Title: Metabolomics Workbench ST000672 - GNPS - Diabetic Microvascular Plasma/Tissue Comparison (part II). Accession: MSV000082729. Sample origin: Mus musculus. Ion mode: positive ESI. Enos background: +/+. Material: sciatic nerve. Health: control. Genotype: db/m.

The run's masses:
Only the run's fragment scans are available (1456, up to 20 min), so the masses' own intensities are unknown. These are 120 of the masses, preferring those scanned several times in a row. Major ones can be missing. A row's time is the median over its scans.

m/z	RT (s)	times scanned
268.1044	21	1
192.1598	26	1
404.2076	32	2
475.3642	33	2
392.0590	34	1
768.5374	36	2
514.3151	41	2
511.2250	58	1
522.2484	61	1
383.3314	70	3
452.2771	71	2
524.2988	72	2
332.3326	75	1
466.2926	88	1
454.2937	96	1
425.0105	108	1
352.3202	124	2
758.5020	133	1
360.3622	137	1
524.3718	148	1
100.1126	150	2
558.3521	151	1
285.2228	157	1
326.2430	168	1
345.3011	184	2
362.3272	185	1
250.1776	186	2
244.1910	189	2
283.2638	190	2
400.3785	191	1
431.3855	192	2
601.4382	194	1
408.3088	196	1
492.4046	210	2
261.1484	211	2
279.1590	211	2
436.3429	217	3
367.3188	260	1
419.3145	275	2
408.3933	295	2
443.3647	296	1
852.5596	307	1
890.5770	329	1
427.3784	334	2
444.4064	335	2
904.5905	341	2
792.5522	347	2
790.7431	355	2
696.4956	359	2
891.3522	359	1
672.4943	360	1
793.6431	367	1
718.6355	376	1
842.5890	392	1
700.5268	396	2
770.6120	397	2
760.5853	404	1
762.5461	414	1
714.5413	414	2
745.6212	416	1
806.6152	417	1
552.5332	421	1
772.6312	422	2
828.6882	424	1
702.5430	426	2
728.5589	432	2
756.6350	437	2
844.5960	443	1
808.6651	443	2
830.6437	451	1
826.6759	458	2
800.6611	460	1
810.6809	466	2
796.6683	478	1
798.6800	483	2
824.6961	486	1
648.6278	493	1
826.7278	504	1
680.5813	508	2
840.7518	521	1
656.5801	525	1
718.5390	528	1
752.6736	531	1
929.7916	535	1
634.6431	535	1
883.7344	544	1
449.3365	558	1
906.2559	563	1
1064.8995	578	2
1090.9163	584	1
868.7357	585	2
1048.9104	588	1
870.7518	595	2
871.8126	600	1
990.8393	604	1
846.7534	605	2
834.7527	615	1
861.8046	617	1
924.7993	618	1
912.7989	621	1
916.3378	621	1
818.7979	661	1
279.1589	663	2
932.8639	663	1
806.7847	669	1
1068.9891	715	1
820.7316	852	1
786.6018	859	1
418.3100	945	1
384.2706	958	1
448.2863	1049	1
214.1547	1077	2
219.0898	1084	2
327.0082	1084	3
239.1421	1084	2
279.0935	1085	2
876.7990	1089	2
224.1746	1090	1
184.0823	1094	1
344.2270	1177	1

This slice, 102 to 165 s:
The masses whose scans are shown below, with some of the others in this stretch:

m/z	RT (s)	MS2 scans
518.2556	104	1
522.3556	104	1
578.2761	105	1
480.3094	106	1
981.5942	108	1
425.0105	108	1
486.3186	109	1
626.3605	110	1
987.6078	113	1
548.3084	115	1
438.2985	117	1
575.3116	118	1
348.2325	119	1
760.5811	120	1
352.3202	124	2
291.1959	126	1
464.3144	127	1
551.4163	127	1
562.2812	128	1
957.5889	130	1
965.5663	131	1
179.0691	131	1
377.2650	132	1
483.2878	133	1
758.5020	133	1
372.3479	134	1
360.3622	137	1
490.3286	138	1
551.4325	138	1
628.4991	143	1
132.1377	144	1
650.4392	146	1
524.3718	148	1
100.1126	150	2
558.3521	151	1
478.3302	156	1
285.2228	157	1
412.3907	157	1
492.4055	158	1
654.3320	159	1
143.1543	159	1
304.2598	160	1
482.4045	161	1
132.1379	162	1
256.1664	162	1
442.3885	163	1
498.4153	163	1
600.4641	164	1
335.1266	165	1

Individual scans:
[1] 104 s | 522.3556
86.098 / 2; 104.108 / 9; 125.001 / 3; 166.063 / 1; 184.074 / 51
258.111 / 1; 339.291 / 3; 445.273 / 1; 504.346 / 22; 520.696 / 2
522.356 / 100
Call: Lipid: LPC 18:1 (C26H52NO7P, [M+H]+).
Fragment ions:
- 104.108 C5H14NO+
- 125.001 C2H6O4P+
- 184.074 C5H15NO4P+
- 339.291 C21H39O3+ loss of C5H14NO4P
- 504.346 C26H51NO6P+ loss of H2O
- 522.356 C26H53NO7P+ precursor

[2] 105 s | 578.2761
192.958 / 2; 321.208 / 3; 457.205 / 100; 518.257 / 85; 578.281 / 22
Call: Precursor loses C2H4O2 to 518.257. Candidate ion formulas, none certain: C33H40NO8+ 0.22. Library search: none.

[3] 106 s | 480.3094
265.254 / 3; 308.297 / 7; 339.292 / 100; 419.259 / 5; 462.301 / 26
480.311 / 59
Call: [M+H]+ of LPE 18:1, C23H46NO7P (rule-based lipid annotation).
Fragment ions:
- 308.297 C20H38NO+ loss of C3H9O6P
- 339.292 C21H39O3+ loss of C2H8NO4P
- 419.259 C21H40O6P+ loss of C2H7NO
- 462.301 C23H45NO6P+ loss of H2O
- 480.311 C23H47NO7P+ precursor

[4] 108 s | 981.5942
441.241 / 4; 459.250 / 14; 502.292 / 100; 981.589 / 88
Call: Appears at about the same time as scan 3, and together they fit one molecule, C23H46NO7P, as [M+H]+ there and [2M+Na]+ here. The ion is then C46H92N2NaO14P2+.

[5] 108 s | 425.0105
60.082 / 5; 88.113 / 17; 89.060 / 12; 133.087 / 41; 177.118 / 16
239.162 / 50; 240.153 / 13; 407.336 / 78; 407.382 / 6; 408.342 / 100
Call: Small ions: 89.060 C4H9O2+, 88.113 C5H14N+. Formula: undetermined. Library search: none.

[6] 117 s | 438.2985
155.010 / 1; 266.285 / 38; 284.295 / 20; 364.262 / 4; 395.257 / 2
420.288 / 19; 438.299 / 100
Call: LPE O-16:1, C21H44NO6P, [M+H]+ (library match). The chain is known only by its carbons and double bonds.
Fragment ions:
- 155.010 C3H8O5P+
- 266.285 C18H36N+ loss of C3H9O6P
- 284.295 C18H38NO+ loss of C3H7O5P
- 364.262 C18H39NO4P+ loss of C3H6O2
- 420.288 C21H43NO5P+ loss of H2O
- 438.299 C21H45NO6P+ precursor

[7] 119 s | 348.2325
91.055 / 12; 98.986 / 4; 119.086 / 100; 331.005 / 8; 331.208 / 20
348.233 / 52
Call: Likely formula C24H26O ([M+NH4]+, ion C24H30NO+). (p = 0.90).
Candidates for C24H26O [M+NH4]+, with the chance of each:
- 2,4-Bis(1-methyl-1-phenylethyl)phenol, CC(C)(c1ccccc1)c1ccc(O)c(C(C)(C)c2ccccc2)c1 (0.18)
- 3,5-bis(2-phenylpropan-2-yl)phenol, CC(C)(c1ccccc1)c1cc(O)cc(C(C)(C)c2ccccc2)c1 (0.03)
- something else (0.79)
Fragment ions:
- 91.055 C7H7+
- 119.086 C9H11+
- 331.208 C24H27O+ loss of NH3
- 348.233 C24H30NO+ precursor

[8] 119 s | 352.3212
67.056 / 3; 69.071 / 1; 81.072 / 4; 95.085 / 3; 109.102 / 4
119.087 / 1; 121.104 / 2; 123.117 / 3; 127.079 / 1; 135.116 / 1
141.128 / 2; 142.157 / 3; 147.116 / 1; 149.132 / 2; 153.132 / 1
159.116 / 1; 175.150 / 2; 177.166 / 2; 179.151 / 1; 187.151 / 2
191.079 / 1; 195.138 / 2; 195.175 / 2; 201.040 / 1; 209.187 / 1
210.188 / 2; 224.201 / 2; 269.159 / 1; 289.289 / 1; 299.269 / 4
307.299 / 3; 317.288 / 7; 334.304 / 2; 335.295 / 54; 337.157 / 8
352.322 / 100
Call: Ion formula C22H42NO2+; adduct and structure open. (p = 0.99).
Fragment ions:
- 95.085 C7H11+
- 109.102 C8H13+
- 123.117 C9H15+
- 307.299 C21H39O+ loss of CH3NO
- 335.295 C22H39O2+ loss of NH3
- 352.322 C22H42NO2+ precursor

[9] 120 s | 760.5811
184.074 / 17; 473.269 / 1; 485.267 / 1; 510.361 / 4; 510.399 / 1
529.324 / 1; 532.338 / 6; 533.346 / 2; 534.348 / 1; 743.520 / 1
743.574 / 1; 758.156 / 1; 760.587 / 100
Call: [M+H]+ of PC 34:1, C42H82NO8P (rule-based lipid annotation). Only the total of carbons and double bonds is known.
Fragment ions:
- 184.074 C5H15NO4P+
- 532.338 C27H51NO7P+
- 760.587 C42H83NO8P+ precursor

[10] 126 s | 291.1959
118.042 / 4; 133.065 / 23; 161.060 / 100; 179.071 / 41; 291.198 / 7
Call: C18H26O3, seen as [M+H]+; assigned to Octinoxate, CCCCC(CC)COC(=O)C=Cc1ccc(OC)cc1. (p = 0.99). Likely class: Cinnamic acids and derivatives.
Candidates for C18H26O3 [M+H]+, with the chance of each:
- Octinoxate, CCCCC(CC)COC(=O)C=Cc1ccc(OC)cc1 (0.99)
- something else (0.01)
Fragment ions:
- 133.065 C9H9O+ (*C=Cc1ccc(OC)cc1)
- 161.060 C10H9O2+ (*C(=O)C=Cc1ccc(OC)cc1)
- 179.071 C10H11O3+ (*OC(=O)C=Cc1ccc(OC)cc1)
- 291.198 C18H27O3+ precursor

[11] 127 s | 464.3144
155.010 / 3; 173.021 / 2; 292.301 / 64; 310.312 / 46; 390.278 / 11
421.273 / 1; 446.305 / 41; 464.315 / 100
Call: Ion formula C23H47NO6P+; adduct and structure open. (p = 1.00).
Fragment ions:
- 155.010 C3H8O5P+
- 292.301 C20H38N+ loss of C3H9O6P
- 310.312 C20H40NO+ loss of C3H7O5P
- 390.278 C20H41NO4P+ loss of C3H6O2
- 446.305 C23H45NO5P+ loss of H2O
- 464.315 C23H47NO6P+ precursor

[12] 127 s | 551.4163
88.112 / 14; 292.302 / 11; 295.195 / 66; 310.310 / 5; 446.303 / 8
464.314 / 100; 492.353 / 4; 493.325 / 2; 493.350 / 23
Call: Best ion formula, uncertain: C28H60N2O6P+. (p = 0.69).
Fragment ions:
- 88.112 C5H14N+
- 292.302 C20H38N+
- 310.310 C20H40NO+
- 464.314 C23H47NO6P+ loss of C5H13N

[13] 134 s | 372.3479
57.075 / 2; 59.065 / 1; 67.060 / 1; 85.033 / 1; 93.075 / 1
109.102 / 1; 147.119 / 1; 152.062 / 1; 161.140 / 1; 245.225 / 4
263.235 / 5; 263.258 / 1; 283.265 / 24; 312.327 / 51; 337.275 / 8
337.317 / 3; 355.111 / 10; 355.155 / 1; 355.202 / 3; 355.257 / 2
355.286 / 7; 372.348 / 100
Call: Best ion formula, uncertain: C22H46NO3+. A better scan would help confirm this. (p = 0.73).
Fragment ions:
- 283.265 C18H35O2+ loss of C4H11NO
- 312.327 C20H42NO+ loss of C2H4O2
- 372.348 C22H46NO3+ precursor

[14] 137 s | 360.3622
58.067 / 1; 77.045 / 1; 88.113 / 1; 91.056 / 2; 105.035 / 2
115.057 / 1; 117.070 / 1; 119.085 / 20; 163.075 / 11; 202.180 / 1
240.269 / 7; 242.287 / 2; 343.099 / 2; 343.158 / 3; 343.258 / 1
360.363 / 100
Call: Likely formula C25H46N ([M]+, ion C25H46N+). (p = 0.94). Likely class: Benzene and substituted derivatives.
Candidates for C25H46N [M]+, with the chance of each:
- (4-ethylphenyl)methyl-dimethyl-tetradecylazanium, CCCCCCCCCCCCCC[N+](C)(C)Cc1ccc(CC)cc1 (0.47)
- something else (0.53)
Fragment ions:
- 88.113 C5H14N+
- 91.056 C7H7+
- 117.070 C9H9+
- 119.085 C9H11+
- 240.269 C16H34N+ loss of C9H12
- 360.363 C25H46N+ precursor

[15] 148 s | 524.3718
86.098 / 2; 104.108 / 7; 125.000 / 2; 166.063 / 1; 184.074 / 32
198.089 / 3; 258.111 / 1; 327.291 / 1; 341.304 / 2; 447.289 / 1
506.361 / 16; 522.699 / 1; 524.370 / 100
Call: [M+H]+ of LPC 18:0, C26H54NO7P (rule-based lipid annotation). The spectrum gives chain length, not branching or attachment site.
Fragment ions:
- 86.098 C5H12N+
- 104.108 C5H14NO+
- 125.000 C2H6O4P+
- 184.074 C5H15NO4P+
- 198.089 C6H17NO4P+
- 341.304 C21H41O3+ loss of C5H14NO4P
- 506.361 C26H53NO6P+ loss of H2O
- 524.370 C26H55NO7P+ precursor

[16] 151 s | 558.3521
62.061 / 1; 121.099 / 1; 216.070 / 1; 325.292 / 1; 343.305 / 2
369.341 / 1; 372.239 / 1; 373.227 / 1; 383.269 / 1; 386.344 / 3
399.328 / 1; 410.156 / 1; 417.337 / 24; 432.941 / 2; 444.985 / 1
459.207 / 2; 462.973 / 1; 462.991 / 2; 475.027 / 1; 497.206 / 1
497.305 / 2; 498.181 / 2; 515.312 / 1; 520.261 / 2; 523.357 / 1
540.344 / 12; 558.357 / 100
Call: [M+H]+ of LPE 24:4, C29H52NO7P (rule-based lipid annotation).
Fragment ions:
- 386.344 C26H44NO+ loss of C3H9O6P
- 417.337 C27H45O3+ loss of C2H8NO4P
- 497.305 C27H46O6P+ loss of C2H7NO
- 540.344 C29H51NO6P+ loss of H2O
- 558.357 C29H53NO7P+ precursor

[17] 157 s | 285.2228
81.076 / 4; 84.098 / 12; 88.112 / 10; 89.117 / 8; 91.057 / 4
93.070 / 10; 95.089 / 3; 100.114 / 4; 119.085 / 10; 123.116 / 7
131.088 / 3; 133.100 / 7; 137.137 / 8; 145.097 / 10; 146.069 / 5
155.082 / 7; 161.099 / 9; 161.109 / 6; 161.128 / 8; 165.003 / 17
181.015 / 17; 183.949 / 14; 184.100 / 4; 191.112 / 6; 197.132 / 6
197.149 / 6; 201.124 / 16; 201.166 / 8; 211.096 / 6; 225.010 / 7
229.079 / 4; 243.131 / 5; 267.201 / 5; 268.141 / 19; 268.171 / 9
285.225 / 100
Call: Small ions: 119.085 C9H11+, 93.070 C7H9+. Formula: undetermined. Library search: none.

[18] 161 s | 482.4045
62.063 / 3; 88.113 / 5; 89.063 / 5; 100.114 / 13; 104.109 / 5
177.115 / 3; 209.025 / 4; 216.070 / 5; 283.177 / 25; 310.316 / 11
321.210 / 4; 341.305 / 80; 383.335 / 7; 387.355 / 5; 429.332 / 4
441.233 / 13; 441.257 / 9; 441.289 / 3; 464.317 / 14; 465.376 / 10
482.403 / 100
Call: Best ion formula, uncertain: C25H56NO7+. The call may need more than this one scan.

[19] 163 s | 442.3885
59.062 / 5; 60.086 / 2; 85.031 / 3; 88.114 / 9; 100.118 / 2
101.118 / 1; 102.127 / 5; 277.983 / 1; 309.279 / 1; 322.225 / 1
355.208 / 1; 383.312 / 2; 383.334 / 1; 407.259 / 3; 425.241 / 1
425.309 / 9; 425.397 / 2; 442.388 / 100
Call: Best ion formula, uncertain: C26H52NO4+.

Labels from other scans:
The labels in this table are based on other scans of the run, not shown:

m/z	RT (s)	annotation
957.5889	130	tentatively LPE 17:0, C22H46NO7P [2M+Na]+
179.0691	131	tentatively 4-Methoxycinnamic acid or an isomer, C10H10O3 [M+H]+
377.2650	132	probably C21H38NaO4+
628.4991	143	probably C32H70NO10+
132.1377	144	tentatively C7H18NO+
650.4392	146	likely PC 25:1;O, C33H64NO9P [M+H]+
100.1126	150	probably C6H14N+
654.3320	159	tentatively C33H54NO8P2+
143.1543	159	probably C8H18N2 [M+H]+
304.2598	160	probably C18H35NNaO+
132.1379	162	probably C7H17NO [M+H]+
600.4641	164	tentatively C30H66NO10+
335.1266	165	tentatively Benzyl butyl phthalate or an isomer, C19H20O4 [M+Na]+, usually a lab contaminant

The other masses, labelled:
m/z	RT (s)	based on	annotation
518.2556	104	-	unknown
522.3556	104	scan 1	LPC 18:1, C26H52NO7P [M+H]+
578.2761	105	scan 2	unknown
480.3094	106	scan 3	LPE 18:1, C23H46NO7P [M+H]+
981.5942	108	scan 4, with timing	probably [2M+Na]+ of the molecule that gives 480.3094 (LPE 18:1)
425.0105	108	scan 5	unknown
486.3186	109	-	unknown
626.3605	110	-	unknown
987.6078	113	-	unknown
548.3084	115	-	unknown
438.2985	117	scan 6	putatively LPE O-16:1, C21H44NO6P [M+H]+
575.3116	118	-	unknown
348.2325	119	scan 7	probably C24H26O [M+NH4]+
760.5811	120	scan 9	PC 34:1, C42H82NO8P [M+H]+
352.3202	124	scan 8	C22H42NO2+
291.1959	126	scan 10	Octinoxate, C18H26O3 [M+H]+, usually a lab contaminant
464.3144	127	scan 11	C23H47NO6P+
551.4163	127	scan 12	tentatively C28H60N2O6P+
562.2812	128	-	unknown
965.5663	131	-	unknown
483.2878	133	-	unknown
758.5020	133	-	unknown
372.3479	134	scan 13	tentatively C22H46NO3+
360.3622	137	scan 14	probably C25H46N [M]+
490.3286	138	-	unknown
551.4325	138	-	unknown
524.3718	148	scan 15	LPC 18:0, C26H54NO7P [M+H]+
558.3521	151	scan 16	LPE 24:4, C29H52NO7P [M+H]+
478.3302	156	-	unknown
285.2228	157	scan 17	unknown
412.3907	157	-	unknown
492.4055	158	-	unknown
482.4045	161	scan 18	tentatively C25H56NO7+
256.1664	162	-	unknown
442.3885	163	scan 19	tentatively C26H52NO4+
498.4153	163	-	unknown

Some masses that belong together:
- At 106 s, 2 masses probably come from one molecule, LPE 18:1 (C23H46NO7P): 480.3094 [M+H]+ and 981.5942 [2M+Na]+.